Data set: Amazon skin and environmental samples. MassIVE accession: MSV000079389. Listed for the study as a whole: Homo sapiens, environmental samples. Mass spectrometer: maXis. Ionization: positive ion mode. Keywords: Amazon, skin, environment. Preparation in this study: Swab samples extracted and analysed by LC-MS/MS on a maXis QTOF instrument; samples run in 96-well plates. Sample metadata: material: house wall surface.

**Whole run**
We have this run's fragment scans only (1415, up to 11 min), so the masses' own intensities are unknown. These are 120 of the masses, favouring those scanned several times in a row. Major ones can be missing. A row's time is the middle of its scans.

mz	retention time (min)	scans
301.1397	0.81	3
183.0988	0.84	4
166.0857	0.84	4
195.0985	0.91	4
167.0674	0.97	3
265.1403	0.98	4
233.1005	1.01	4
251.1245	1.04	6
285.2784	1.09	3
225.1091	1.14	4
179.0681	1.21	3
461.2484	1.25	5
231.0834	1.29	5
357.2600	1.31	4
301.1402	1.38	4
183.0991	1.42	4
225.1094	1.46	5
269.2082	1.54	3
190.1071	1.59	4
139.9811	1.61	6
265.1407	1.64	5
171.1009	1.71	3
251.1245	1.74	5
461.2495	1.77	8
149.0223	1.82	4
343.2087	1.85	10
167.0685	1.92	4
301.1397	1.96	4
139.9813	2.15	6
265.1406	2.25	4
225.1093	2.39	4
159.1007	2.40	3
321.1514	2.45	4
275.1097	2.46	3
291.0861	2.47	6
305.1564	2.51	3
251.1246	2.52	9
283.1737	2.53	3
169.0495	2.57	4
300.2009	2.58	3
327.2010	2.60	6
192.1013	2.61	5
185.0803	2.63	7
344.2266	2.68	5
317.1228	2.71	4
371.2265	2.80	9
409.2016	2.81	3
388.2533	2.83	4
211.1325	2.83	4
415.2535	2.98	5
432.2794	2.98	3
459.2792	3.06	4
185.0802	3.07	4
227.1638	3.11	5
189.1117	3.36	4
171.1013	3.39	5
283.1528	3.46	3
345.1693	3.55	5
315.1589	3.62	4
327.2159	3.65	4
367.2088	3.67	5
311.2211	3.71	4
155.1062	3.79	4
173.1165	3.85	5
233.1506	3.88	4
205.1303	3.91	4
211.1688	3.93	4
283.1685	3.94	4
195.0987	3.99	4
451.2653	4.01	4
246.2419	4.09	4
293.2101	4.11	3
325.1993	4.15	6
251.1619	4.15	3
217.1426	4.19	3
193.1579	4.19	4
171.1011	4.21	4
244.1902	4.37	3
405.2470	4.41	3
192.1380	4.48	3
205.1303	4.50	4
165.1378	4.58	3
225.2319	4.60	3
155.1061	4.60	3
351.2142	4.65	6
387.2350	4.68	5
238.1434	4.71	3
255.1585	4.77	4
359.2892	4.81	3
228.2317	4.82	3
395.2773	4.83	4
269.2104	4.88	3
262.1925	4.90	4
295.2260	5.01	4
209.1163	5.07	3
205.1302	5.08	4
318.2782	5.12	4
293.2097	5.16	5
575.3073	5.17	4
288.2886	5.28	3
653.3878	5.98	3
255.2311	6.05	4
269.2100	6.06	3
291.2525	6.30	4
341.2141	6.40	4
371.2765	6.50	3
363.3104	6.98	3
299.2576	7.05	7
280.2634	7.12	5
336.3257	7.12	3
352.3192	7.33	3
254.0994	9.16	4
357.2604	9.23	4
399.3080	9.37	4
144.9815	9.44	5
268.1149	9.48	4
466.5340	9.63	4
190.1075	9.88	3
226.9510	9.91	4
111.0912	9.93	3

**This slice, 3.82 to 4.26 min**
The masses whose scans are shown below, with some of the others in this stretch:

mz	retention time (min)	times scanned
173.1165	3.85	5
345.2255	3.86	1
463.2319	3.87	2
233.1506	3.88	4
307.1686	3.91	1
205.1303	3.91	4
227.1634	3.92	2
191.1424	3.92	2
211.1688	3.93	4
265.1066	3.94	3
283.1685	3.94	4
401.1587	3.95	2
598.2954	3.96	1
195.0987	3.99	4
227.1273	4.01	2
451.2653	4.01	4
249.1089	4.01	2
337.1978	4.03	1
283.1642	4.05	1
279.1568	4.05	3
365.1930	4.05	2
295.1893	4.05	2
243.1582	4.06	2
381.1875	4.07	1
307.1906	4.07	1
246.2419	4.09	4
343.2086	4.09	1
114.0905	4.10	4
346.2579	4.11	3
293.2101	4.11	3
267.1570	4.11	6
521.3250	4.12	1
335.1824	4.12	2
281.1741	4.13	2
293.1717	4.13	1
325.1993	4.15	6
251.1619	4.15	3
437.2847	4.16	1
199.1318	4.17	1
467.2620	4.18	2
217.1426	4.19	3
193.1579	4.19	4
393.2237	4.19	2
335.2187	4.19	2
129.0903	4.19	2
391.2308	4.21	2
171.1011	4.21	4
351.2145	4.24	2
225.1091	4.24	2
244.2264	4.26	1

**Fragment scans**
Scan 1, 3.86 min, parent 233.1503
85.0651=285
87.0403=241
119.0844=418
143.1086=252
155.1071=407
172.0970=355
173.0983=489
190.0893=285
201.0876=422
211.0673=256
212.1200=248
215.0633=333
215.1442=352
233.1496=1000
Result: Tentative composition C13H22NaO2+. Another ion of the same compound would help confirm this. Some main peaks are unassigned, so the spectrum may be mixed.

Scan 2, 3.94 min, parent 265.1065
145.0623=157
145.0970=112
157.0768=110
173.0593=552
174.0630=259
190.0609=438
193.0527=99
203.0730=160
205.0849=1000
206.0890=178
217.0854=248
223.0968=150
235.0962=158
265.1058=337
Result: Tentative composition C14H17O5+.
Assigned peaks: 173.0593 = C11H9O2+ | 205.0849 = C12H13O3+ | 217.0854 = C13H13O3+ | 223.0968 = C12H15O4+ | 235.0962 = C13H15O4+ | 265.1058 = C14H17O5+ (precursor)
Ranked candidates for C14H16O5 [M+H]+: 0.19 COC(=O)C1=C(O)CCc2c1ccc(OC)c2OC | 0.05 methyl 2-[acetyloxy-(4-methoxyphenyl)methyl]prop-2-enoate, C=C(C(=O)OC)C(OC(C)=O)c1ccc(OC)cc1 | 0.04 COC(=O)C1(c2ccc(OC)c(OC)c2)CC(=O)C1 | 0.72 other

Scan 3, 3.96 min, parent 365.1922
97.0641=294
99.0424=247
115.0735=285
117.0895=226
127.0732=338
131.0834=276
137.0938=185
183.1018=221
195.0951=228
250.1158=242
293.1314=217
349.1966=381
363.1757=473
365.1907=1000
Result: Tentative composition C18H30NaO6+. Another ion of the same compound would help confirm this.

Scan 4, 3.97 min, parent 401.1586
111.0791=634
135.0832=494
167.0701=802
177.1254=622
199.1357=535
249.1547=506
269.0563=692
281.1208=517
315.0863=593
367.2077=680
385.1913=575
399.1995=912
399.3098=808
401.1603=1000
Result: Tentative composition C22H25O7+. This scan alone may not settle the call. Some main peaks are unassigned, so the spectrum may be mixed.

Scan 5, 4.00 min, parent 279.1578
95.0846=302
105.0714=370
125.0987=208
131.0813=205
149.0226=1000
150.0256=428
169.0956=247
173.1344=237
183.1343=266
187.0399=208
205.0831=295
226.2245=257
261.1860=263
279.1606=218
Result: Tentative composition C16H23O4+. This scan alone may not settle the call. Some main peaks are unassigned, so the spectrum may be mixed.

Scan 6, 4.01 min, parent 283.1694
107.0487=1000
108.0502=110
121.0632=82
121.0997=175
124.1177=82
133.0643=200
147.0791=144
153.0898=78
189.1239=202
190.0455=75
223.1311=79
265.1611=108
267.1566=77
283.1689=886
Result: C19H23O2+; most likely C19H22O2 as [M+H]+. No structure assigned.
Assigned peaks: 107.0487 = C7H7O+ | 133.0643 = C9H9O+ | 283.1689 = C19H23O2+ (precursor)

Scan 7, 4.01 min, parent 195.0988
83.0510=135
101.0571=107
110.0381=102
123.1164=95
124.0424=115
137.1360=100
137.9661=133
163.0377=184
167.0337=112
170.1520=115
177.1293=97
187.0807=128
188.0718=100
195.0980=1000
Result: Tentative composition C9H16NaO3+. This scan alone may not settle the call.

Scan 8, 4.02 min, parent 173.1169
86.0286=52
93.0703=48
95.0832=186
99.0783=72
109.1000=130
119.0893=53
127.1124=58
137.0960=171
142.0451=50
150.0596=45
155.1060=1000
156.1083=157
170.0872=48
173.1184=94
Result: C9H17O3+; most likely C9H16O3 as [M+H]+. No structure assigned. This scan alone may not settle the call.
Assigned peaks: 93.0703 = C7H9+ | 127.1124 = C8H15O+ | 137.0960 = C9H13O+ | 155.1060 = C9H15O2+ | 173.1184 = C9H17O3+ (precursor)

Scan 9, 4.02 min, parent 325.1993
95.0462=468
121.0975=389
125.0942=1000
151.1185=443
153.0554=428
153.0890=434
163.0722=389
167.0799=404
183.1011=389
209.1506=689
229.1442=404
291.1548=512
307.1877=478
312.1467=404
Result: Tentative composition C18H29O5+. This scan alone may not settle the call. Some main peaks are unassigned, so the spectrum may be mixed.

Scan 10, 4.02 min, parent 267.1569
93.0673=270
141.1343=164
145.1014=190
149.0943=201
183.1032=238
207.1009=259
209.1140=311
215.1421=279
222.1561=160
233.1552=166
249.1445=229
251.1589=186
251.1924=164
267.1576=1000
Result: Tentative composition C13H24NaO4+. This scan alone may not settle the call.

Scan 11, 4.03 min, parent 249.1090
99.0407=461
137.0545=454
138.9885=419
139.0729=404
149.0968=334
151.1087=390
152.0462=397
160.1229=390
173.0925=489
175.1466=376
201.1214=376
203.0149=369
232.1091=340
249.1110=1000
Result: Composition C12H18NaO4+; not identified further. Another ion of the same compound would help confirm this.

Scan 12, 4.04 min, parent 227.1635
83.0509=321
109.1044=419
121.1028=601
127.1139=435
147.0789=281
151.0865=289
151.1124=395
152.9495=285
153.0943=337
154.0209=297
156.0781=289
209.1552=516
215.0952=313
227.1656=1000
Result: Composition C13H23O3+; not identified further. This scan alone may not settle the call. Some main peaks are unassigned, so the spectrum may be mixed.

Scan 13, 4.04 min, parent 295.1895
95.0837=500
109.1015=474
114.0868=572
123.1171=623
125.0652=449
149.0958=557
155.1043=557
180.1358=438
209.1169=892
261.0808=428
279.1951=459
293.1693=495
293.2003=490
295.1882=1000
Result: Composition C17H27O4+; not identified further. This scan alone may not settle the call. Some main peaks are unassigned, so the spectrum may be mixed.

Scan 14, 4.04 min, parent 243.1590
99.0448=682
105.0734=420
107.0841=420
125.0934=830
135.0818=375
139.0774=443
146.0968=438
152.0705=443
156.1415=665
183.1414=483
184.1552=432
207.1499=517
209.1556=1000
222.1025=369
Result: Tentative composition C13H23O4+. Some main peaks are unassigned, so the spectrum may be mixed.

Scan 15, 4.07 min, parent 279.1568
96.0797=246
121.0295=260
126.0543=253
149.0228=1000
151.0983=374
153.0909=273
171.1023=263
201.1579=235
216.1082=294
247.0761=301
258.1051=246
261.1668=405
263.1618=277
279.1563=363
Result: Tentative composition C14H24NaO4+. This scan alone may not settle the call. Some main peaks are unassigned, so the spectrum may be mixed.

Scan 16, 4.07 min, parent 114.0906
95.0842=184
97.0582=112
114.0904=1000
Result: Composition C6H12NO+; not identified further.

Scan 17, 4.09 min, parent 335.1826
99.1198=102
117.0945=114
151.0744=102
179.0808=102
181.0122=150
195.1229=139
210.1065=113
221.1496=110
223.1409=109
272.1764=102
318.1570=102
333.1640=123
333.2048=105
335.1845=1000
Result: Tentative composition C17H28NaO5+. This scan alone may not settle the call.

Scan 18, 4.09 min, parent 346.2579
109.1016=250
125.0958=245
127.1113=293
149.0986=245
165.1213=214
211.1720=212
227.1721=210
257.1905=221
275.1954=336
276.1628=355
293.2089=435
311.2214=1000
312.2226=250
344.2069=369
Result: Tentative composition C18H36NO5+. This scan alone may not settle the call.

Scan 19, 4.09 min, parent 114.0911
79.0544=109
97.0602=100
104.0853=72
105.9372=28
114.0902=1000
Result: Composition C6H12NO+; not identified further.

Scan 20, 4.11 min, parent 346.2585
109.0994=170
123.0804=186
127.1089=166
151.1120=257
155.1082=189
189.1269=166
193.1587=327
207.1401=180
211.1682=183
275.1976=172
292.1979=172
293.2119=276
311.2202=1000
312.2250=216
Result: Tentative composition C18H36NO5+. This scan alone may not settle the call.

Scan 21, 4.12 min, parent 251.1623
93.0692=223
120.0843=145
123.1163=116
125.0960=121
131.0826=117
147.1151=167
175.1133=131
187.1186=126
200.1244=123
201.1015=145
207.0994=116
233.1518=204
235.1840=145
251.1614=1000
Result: Tentative composition C13H24NaO3+.

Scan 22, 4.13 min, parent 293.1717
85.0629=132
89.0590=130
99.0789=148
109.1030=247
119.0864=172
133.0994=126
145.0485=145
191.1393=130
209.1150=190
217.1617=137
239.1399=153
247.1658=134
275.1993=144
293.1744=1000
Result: Tentative composition C15H26NaO4+. This scan alone may not settle the call.

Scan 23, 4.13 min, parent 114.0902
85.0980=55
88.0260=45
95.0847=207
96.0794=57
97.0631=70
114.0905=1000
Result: Losses from the precursor: NH3 to 97.0631, H2O to 96.0794.

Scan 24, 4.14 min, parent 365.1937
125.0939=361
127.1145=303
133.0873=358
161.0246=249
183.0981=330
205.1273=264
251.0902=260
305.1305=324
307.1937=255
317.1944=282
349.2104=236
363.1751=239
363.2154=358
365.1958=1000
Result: Tentative composition C18H30NaO6+. Another ion of the same compound would help confirm this.

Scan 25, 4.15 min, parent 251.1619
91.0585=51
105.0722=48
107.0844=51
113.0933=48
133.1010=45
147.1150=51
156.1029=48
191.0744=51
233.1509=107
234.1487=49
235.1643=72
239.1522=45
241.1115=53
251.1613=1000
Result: Tentative composition C13H24NaO3+.

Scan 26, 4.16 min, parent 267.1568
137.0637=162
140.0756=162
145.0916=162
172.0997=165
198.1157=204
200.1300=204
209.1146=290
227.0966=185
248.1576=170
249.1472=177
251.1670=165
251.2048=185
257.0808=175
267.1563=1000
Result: Tentative composition C13H24NaO4+. This scan alone may not settle the call.

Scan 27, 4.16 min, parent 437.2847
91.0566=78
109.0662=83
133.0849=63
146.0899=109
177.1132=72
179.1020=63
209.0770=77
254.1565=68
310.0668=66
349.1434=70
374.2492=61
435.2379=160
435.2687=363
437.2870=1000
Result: No confident match or formula.

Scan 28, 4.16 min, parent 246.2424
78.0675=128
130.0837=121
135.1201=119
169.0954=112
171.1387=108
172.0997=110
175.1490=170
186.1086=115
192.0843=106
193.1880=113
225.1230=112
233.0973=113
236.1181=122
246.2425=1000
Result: Tentative composition C14H32NO2+. Some main peaks are unassigned, so the spectrum may be mixed.

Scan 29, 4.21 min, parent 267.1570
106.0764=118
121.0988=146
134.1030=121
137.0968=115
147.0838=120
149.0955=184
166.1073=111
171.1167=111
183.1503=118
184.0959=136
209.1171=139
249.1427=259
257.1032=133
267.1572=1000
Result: Tentative composition C13H24NaO4+. This scan alone may not settle the call.

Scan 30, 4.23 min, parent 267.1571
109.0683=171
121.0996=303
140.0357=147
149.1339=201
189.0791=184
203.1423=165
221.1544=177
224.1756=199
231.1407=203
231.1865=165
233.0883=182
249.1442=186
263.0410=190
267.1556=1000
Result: Tentative composition C13H24NaO4+. This scan alone may not settle the call.

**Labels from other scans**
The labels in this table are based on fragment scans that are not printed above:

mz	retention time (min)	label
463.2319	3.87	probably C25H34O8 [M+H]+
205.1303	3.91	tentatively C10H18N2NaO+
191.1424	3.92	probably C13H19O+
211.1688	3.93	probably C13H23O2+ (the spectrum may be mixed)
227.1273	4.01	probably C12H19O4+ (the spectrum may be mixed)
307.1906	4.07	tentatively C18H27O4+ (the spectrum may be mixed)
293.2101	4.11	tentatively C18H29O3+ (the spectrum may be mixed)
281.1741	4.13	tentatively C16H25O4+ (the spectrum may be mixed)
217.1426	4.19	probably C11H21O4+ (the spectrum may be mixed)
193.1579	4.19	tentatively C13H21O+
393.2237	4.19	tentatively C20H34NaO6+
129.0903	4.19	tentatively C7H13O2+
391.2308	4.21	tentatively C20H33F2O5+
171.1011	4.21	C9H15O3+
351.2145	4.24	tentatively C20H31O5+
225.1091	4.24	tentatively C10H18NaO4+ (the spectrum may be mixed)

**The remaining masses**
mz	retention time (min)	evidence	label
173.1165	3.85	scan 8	probably C9H16O3 [M+H]+
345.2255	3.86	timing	probably [2M+H]+ of the molecule that gives 173.1165 (C9H16O3)
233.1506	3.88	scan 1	tentatively C13H22NaO2+ (the spectrum may be mixed)
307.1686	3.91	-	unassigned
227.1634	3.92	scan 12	probably C13H23O3+ (the spectrum may be mixed)
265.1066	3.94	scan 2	tentatively C14H17O5+
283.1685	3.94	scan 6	probably C19H22O2 [M+H]+
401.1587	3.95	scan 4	tentatively C22H25O7+ (the spectrum may be mixed)
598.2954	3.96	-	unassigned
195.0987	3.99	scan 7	tentatively C9H16NaO3+
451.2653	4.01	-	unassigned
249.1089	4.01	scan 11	probably C12H18NaO4+
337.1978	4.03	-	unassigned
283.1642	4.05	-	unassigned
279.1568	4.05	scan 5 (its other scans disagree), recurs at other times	tentatively C16H23O4+ (the spectrum may be mixed) (perhaps background, or a peak's tail)
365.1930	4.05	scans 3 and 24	tentatively C18H30NaO6+
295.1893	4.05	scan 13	probably C17H27O4+ (the spectrum may be mixed)
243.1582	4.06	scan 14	tentatively C13H23O4+ (the spectrum may be mixed)
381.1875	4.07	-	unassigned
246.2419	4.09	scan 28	tentatively C14H32NO2+ (the spectrum may be mixed)
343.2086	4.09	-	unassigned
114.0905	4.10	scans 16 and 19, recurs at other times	probably C6H12NO+ (perhaps background, or a peak's tail)
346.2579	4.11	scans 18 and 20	tentatively C18H36NO5+
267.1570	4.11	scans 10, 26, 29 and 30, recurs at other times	tentatively C13H24NaO4+ (perhaps background, or a peak's tail)
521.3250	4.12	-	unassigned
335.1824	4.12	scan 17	tentatively C17H28NaO5+
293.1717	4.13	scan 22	tentatively C15H26NaO4+
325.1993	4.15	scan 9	tentatively C18H29O5+ (the spectrum may be mixed)
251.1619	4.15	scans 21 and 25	tentatively C13H24NaO3+
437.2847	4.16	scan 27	unassigned
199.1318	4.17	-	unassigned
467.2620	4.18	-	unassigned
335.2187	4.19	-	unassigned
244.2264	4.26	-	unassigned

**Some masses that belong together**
- At 3.85 min, 2 masses probably come from one molecule, C9H16O3: 173.1165 [M+H]+ and 345.2255 [2M+H]+.